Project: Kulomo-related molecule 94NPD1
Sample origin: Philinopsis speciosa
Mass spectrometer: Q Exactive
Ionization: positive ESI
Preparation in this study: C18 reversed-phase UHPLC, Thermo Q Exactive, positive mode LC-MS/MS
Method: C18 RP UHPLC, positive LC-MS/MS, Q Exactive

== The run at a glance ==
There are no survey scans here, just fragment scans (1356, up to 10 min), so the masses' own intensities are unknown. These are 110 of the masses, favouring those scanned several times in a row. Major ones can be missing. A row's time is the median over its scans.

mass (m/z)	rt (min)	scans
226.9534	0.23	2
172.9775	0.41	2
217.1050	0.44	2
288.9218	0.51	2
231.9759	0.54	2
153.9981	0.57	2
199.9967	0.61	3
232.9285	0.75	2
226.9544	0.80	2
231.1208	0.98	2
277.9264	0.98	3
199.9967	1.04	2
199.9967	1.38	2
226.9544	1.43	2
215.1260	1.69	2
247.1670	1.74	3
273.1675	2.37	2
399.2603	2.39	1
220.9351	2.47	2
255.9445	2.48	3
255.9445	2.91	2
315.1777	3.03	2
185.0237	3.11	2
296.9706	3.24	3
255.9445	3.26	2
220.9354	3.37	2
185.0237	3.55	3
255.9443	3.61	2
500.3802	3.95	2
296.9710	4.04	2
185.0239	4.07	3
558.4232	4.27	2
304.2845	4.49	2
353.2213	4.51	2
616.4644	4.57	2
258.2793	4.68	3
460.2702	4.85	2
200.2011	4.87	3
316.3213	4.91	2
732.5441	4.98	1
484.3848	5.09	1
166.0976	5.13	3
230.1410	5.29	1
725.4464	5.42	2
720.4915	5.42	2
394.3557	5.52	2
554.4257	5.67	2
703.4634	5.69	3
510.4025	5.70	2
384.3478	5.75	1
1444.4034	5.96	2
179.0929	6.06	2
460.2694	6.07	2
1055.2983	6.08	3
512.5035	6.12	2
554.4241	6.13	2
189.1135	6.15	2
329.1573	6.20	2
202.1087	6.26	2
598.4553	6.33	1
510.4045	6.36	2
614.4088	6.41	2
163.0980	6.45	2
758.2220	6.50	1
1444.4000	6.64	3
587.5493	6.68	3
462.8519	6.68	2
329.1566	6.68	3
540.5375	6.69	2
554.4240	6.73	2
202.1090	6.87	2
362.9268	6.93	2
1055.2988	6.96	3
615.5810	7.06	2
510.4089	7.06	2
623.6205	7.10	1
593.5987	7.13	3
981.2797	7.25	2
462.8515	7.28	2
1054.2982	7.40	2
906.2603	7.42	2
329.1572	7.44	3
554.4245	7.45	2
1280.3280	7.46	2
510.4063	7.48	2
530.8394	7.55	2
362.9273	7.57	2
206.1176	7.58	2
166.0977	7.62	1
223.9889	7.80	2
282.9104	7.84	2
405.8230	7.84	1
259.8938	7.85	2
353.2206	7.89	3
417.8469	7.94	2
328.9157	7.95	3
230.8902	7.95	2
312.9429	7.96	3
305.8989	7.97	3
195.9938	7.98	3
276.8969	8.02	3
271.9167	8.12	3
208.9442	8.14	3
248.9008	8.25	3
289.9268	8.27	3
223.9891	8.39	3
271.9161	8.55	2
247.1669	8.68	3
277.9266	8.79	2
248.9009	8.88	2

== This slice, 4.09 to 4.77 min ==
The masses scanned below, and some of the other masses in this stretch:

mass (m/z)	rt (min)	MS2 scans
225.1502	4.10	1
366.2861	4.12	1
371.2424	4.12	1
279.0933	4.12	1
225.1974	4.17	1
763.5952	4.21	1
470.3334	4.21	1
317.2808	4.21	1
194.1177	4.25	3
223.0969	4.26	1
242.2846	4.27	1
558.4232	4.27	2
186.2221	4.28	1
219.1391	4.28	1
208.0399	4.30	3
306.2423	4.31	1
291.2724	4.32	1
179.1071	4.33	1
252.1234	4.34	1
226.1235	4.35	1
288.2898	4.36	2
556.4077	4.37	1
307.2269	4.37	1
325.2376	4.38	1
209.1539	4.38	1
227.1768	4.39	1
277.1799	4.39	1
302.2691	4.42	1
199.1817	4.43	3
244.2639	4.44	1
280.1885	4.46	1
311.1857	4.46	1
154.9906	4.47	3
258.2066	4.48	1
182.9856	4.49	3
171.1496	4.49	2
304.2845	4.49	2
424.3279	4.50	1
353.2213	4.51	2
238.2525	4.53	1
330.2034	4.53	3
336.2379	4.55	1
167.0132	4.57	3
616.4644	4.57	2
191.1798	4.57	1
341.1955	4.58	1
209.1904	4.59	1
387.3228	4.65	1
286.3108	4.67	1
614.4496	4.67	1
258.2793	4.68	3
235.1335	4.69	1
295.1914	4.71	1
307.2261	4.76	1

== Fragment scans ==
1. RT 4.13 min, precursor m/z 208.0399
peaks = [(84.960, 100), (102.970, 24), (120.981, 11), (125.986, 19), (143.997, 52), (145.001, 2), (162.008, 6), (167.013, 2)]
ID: Likely inorganic or metal-containing ion. Confidence 0.80.

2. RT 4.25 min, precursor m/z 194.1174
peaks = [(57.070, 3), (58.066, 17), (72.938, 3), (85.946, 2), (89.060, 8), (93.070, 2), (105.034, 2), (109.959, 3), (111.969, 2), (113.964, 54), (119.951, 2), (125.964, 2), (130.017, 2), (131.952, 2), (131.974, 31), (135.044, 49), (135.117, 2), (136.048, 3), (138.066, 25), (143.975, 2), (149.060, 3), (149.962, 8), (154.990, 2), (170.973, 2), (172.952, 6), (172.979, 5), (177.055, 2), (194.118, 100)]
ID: C11H16NO2+; most likely C11H15NO2 as [M+H]+. No structure assigned.

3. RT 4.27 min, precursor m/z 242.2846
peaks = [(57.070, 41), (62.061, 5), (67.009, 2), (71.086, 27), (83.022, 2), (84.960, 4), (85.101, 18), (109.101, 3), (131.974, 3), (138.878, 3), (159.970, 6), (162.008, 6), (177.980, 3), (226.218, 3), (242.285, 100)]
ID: The ion is C16H36N+. Confidence 1.00.
Fragment ions:
242.285 precursor
85.101 C6H13+ (C10H23N lost)
71.086 C5H11+ (C11H25N lost)
57.070 C4H9+ (C12H27N lost)

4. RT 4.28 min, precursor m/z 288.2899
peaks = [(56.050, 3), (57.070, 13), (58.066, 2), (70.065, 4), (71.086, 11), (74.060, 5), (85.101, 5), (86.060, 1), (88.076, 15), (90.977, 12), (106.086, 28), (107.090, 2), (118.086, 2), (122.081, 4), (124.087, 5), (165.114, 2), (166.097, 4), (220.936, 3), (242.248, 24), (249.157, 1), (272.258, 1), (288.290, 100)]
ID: The ion is C17H38NO2+. Confidence 1.00.
Fragment ions:
288.290 precursor
242.248 C15H32NO+ (C2H6O lost)
85.101 C6H13+
71.086 C5H11+
57.070 C4H9+

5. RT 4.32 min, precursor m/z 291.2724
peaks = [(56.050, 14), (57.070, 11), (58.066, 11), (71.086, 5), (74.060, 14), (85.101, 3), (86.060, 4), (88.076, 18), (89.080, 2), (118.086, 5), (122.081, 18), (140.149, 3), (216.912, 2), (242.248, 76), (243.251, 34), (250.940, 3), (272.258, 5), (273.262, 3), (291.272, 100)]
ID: C16H36NO3+; most likely C16H35NO3 as [M+H]+. No structure assigned. What was isolated is the M+1 isotope of that ion. Confidence 0.70.

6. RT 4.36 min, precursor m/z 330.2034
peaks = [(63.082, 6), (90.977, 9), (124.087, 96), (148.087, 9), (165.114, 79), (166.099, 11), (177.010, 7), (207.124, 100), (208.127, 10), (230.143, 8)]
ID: Ranked ion formulas (unconfirmed): C15H28N3O5+ 0.20.

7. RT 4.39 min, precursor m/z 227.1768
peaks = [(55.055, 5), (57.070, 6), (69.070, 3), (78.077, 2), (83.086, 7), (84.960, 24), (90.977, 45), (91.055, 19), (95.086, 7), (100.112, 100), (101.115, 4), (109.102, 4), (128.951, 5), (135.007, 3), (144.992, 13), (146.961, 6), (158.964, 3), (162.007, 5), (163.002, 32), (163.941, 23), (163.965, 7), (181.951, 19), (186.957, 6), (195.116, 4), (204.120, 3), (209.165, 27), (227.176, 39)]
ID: Tentative composition C12H23N2O2+. This scan alone may not settle the call.

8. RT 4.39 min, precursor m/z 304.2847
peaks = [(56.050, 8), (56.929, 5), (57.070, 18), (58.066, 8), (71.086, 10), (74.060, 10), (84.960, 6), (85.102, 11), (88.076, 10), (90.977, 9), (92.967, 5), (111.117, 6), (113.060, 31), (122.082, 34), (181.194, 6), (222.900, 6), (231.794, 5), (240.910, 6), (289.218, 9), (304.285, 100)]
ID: By mass alone: 88.076 C4H10NO+, 85.102 C6H13+, 74.060 C3H8NO+, 71.086 C5H11+, 58.066 C3H8N+, 57.070 C4H9+, 56.050 C3H6N+. Ranked ion formulas (unconfirmed): C17H38NO3+ 0.42.

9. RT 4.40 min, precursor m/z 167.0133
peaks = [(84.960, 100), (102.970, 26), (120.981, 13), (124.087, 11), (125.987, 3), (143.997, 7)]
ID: Likely inorganic or metal-containing ion. Confidence 0.80.

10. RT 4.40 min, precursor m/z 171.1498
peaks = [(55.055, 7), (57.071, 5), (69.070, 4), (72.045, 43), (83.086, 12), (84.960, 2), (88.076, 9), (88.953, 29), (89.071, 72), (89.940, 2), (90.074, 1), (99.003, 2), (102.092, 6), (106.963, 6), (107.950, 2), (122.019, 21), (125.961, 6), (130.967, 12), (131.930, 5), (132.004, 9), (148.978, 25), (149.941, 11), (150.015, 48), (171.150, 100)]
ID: [M+H]+ of C9H18N2O; best candidate, uncertain: 3-Cyclohexyl-1,1-dimethylurea, CN(C)C(=O)NC1CCCCC1.

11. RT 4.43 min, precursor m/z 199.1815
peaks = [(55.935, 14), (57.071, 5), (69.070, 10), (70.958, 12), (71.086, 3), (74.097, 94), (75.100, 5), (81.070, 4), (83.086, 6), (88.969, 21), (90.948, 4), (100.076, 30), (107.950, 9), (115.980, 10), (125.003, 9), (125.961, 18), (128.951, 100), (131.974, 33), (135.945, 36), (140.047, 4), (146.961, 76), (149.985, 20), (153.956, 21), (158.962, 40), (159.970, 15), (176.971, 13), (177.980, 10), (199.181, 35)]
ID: C11H23N2O+; most likely C11H22N2O as [M+H]+. No structure assigned. Some main peaks are unassigned, so the spectrum may be mixed.

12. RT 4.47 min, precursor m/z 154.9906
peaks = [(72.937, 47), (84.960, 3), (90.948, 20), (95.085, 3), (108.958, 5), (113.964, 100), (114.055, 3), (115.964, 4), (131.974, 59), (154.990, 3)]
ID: Likely inorganic or metal-containing ion. Confidence 0.80.

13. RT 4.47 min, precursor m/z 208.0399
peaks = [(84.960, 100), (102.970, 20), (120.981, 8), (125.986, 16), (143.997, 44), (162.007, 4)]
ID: Likely inorganic or metal-containing ion. Confidence 0.80.

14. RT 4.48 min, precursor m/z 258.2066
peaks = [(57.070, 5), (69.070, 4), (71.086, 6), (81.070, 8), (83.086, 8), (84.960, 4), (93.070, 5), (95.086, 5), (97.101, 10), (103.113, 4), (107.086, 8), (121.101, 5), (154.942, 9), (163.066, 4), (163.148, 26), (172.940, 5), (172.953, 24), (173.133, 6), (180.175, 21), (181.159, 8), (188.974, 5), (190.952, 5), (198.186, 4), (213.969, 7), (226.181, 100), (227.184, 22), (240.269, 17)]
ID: C14H28NO3+; most likely C14H27NO3 as [M+H]+. No structure assigned. Confidence 0.81.
Fragment ions:
226.181 C13H24NO2+ (CH4O lost)
198.186 C12H24NO+ (C2H4O2 lost)
181.159 C12H21O+ (C2H7NO2 lost)
180.175 C12H22N+ (C2H6O3 lost)
173.133 C13H17+
163.148 C12H19+
121.101 C9H13+
107.086 C8H11+
97.101 C7H13+ (C7H15NO3 lost)
95.086 C7H11+ (C7H17NO3 lost)
93.070 C7H9+
83.086 C6H11+ (C8H17NO3 lost)
81.070 C6H9+ (C8H19NO3 lost)
71.086 C5H11+ (C9H17NO3 lost)
57.070 C4H9+

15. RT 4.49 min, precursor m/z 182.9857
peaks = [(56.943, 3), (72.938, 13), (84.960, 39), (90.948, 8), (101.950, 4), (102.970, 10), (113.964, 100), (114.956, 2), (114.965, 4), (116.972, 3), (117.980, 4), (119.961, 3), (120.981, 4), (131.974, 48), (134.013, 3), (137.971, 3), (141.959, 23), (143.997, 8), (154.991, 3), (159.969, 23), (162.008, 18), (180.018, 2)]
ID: Likely inorganic or metal-containing ion. Confidence 0.80.

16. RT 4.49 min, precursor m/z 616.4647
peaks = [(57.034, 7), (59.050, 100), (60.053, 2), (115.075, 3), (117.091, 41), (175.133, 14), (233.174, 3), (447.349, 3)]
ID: [M+NH4]+ of C30H62O11, probably PPG (10), CC(O)COC(C)COC(C)COC(C)COC(C)COC(C)COC(C)COC(C)COC(C)COC(C)CO. Confidence 0.81.
Fragment ions:
175.133 C9H19O3+
117.091 C6H13O2+
59.050 C3H7O+
57.034 C3H5O+
Structure candidates for C30H62O11 [M+NH4]+, most likely first:
PPG (10), CC(O)COC(C)COC(C)COC(C)COC(C)COC(C)COC(C)COC(C)COC(C)COC(C)CO, p=0.81
CC(O)COC(C)COC(C)COC(C)COC(C)COCC(C)OCC(C)OCC(C)OCC(C)OCC(C)O, p=0.06
other, p=0.13

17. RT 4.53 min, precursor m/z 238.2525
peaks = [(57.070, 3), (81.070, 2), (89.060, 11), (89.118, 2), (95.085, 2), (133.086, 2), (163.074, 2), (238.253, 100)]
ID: By mass alone: 57.070 C4H9+.

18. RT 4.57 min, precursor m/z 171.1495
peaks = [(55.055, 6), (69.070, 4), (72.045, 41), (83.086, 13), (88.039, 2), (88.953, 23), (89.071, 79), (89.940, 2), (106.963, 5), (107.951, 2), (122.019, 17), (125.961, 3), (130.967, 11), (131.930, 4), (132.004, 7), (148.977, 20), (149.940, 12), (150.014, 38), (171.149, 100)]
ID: [M+H]+ of C9H18N2O; best candidate, uncertain: 3-Cyclohexyl-1,1-dimethylurea, CN(C)C(=O)NC1CCCCC1. Confidence 0.61.
Fragment ions:
171.149 precursor
89.071 C3H9N2O+ (C6H10 lost)
83.086 C6H11+ (C3H8N2O lost)
72.045 C3H6NO+ (C6H13N lost)
69.070 C5H9+ (C4H10N2O lost)
55.055 C4H7+ (C5H12N2O lost)
Structure candidates for C9H18N2O [M+H]+, most likely first:
3-Cyclohexyl-1,1-dimethylurea, CN(C)C(=O)NC1CCCCC1, p=0.61
other, p=0.39

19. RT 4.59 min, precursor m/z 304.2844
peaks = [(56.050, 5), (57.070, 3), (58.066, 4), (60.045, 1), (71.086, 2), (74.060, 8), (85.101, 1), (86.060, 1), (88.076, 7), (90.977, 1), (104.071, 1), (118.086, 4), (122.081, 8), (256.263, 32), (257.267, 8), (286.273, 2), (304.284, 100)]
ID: Tentatively N,N-bis(2-hydroxyethyl)tridecan-1-amine oxide, CCCCCCCCCCCCC[N+]([O-])(CCO)CCO or a related isomer (C17H37NO3, [M+H]+). Confidence 0.55. Class: Organonitrogen compounds.
Fragment ions:
304.284 precursor
286.273 C17H36NO2+ (H2O lost)
256.263 C16H34NO+ (CH4O2 lost)
122.081 C4H12NO3+ (C13H26 lost)
118.086 C5H12NO2+ (C12H26O lost)
88.076 C4H10NO+
86.060 C4H8NO+
85.101 C6H13+
74.060 C3H8NO+
71.086 C5H11+
58.066 C3H8N+
57.070 C4H9+
56.050 C3H6N+

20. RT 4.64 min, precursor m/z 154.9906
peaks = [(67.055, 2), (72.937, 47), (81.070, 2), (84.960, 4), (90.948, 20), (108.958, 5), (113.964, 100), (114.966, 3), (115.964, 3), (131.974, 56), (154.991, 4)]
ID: Likely inorganic or metal-containing ion. Confidence 0.80.

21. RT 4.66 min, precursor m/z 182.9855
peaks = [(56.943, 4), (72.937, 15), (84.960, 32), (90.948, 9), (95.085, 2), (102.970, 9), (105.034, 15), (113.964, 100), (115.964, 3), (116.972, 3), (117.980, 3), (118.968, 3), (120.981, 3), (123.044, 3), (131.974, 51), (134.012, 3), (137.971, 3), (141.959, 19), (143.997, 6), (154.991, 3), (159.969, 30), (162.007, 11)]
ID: Likely inorganic or metal-containing ion. Confidence 0.80.

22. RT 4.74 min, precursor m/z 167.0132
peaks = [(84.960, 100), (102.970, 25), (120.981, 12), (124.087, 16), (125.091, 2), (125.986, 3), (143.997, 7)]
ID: Likely inorganic or metal-containing ion. Confidence 0.80.

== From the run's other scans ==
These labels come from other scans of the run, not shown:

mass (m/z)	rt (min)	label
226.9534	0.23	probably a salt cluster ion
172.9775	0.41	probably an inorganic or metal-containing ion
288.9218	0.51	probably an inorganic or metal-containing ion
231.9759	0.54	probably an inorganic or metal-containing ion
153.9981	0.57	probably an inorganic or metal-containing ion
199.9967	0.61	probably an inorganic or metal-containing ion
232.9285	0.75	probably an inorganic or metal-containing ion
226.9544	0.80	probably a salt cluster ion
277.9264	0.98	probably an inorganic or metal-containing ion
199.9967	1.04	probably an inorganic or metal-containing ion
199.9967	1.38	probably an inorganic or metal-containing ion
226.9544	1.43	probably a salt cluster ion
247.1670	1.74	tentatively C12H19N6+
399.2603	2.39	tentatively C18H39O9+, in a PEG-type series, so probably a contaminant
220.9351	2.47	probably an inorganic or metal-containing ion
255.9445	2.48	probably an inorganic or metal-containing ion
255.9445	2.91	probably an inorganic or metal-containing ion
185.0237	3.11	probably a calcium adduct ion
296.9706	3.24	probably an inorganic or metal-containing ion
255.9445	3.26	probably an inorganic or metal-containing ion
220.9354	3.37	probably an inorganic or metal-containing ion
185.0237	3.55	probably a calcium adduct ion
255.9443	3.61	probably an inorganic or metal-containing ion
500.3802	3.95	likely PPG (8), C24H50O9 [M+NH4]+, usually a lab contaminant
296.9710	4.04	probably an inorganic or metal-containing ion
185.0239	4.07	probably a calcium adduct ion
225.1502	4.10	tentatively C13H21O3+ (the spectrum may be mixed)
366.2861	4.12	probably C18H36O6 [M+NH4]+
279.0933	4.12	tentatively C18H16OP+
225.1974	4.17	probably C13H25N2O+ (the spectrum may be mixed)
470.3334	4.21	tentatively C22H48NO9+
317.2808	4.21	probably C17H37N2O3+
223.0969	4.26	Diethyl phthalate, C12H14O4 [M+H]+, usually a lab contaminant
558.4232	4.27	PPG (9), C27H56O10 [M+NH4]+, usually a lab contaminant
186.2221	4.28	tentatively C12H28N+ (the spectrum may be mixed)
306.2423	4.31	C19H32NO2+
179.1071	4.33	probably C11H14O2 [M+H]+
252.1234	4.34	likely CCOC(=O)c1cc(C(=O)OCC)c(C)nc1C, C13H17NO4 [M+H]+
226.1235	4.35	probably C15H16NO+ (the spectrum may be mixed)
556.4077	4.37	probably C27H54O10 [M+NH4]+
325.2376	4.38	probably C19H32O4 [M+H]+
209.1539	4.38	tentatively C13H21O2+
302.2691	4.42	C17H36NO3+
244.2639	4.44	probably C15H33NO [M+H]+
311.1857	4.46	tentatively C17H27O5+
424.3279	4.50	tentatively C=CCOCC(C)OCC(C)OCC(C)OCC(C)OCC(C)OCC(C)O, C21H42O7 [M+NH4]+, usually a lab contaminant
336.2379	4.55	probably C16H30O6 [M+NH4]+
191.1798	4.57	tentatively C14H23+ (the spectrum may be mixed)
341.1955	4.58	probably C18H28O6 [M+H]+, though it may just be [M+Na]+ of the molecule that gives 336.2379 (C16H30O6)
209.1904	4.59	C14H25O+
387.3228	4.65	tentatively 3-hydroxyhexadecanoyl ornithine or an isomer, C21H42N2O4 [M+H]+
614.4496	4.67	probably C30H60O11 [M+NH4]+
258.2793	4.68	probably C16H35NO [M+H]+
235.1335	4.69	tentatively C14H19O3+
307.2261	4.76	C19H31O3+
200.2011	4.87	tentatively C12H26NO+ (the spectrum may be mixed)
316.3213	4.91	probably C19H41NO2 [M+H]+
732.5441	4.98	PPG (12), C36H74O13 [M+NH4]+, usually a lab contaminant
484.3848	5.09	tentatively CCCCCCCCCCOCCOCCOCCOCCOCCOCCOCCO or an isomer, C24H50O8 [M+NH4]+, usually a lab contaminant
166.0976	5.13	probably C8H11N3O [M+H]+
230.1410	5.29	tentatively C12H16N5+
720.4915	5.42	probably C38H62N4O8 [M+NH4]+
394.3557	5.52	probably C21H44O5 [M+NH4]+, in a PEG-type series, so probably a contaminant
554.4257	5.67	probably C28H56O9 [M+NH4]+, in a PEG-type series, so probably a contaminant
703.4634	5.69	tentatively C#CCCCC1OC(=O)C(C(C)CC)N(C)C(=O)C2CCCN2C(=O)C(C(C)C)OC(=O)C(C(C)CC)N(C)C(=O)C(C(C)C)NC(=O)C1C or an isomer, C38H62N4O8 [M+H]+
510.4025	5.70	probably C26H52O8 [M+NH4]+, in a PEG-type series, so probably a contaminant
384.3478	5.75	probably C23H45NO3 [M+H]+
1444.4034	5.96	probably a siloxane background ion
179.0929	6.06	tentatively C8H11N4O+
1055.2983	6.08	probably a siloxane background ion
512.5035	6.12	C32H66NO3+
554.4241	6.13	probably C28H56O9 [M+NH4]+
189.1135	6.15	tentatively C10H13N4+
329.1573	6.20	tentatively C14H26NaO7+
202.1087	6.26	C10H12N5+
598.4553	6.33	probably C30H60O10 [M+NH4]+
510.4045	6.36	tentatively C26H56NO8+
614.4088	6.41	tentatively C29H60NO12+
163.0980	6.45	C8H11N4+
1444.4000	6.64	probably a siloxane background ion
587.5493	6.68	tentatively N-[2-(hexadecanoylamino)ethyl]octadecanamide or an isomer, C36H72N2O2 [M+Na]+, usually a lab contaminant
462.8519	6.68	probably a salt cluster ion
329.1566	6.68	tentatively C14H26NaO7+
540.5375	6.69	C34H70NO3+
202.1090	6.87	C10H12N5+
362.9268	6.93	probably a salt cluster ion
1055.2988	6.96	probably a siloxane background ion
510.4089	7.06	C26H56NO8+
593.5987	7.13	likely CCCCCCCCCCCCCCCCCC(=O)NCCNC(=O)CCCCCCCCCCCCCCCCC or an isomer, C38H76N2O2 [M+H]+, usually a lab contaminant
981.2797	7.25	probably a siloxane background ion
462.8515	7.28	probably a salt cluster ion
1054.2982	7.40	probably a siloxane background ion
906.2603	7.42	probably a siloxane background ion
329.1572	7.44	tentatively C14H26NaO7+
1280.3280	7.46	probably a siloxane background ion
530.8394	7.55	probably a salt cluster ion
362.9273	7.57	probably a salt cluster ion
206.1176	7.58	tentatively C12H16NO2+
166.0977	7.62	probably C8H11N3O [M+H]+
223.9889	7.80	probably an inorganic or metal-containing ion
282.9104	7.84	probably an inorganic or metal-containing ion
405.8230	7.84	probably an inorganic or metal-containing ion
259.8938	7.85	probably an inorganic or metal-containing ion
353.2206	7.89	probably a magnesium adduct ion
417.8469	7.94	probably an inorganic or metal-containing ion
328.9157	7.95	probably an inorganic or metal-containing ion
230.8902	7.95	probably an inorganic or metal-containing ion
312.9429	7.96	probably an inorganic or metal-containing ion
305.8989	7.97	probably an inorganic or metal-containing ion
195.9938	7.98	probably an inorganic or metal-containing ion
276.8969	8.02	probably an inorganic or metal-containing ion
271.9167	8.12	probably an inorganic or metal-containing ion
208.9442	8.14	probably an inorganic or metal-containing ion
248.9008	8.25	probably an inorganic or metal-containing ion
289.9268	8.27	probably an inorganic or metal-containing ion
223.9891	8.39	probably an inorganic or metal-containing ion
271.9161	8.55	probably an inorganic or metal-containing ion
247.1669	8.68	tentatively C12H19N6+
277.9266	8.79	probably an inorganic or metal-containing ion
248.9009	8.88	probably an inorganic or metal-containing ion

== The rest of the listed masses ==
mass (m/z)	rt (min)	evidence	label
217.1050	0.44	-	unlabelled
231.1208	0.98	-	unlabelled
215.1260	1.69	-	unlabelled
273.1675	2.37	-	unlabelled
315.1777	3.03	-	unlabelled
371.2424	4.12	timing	probably [M+Na]+ of the molecule that gives 366.2861 (C18H36O6)
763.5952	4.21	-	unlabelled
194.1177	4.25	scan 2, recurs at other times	probably C11H15NO2 [M+H]+ (perhaps background, or a peak's tail)
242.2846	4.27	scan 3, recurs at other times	C16H36N+ (perhaps background, or a peak's tail)
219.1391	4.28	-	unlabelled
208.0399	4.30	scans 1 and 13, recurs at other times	probably an inorganic or metal-containing ion (perhaps background, or a peak's tail)
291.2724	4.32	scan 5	perhaps an isotope peak of C16H36NO3+
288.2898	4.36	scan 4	C17H38NO2+
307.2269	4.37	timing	probably [M+H-H2O]+ of the molecule that gives 325.2376 (C19H32O4)
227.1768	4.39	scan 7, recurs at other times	tentatively C12H23N2O2+ (perhaps background, or a peak's tail)
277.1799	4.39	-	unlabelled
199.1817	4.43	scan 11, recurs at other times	probably C11H22N2O [M+H]+ (the spectrum may be mixed) (perhaps background, or a peak's tail)
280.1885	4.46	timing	probably [M+Na]+ of the molecule that gives 258.2066 (C14H27NO3)
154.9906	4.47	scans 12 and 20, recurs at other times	probably an inorganic or metal-containing ion (perhaps background, or a peak's tail)
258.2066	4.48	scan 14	probably C14H27NO3 [M+H]+
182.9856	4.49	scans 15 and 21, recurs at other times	probably an inorganic or metal-containing ion (perhaps background, or a peak's tail)
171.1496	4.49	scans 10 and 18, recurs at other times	tentatively 3-Cyclohexyl-1,1-dimethylurea, C9H18N2O [M+H]+ (perhaps background, or a peak's tail)
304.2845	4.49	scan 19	tentatively N,N-bis(2-hydroxyethyl)tridecan-1-amine oxide or an isomer, C17H37NO3 [M+H]+, usually a lab contaminant
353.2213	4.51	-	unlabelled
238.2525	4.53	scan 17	unlabelled
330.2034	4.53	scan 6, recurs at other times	unlabelled (perhaps background, or a peak's tail)
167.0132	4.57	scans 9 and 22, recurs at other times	probably an inorganic or metal-containing ion (perhaps background, or a peak's tail)
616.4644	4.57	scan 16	likely PPG (10), C30H62O11 [M+NH4]+, usually a lab contaminant
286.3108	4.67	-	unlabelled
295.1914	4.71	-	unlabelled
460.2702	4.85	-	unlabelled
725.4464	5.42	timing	probably [M+Na]+ of the molecule that gives 720.4915 (C38H62N4O8)
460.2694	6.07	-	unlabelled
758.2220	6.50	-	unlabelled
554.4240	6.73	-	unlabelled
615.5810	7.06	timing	probably [M+Na]+ of the molecule that gives 593.5987 (C38H76N2O2), usually a lab contaminant
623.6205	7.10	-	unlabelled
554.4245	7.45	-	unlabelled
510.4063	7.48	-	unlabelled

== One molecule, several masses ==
- At 4.12 min, 2 masses probably come from one molecule, C18H36O6: 366.2861 [M+NH4]+ and 371.2424 [M+Na]+.
- At 4.38 min, 2 masses probably come from one molecule, C19H32O4: 325.2376 [M+H]+ and 307.2269 [M+H-H2O]+.
- At 4.48 min, 2 masses probably come from one molecule, C14H27NO3: 258.2066 [M+H]+ and 280.1885 [M+Na]+.
- At 5.42 min, 2 masses probably come from one molecule, C38H62N4O8: 720.4915 [M+NH4]+ and 725.4464 [M+Na]+.
- At 7.13 min, 2 masses probably come from one molecule, likely CCCCCCCCCCCCCCCCCC(=O)NCCNC(=O)CCCCCCCCCCCCCCCCC or an isomer (C38H76N2O2), usually a lab contaminant: 593.5987 [M+H]+ and 615.5810 [M+Na]+.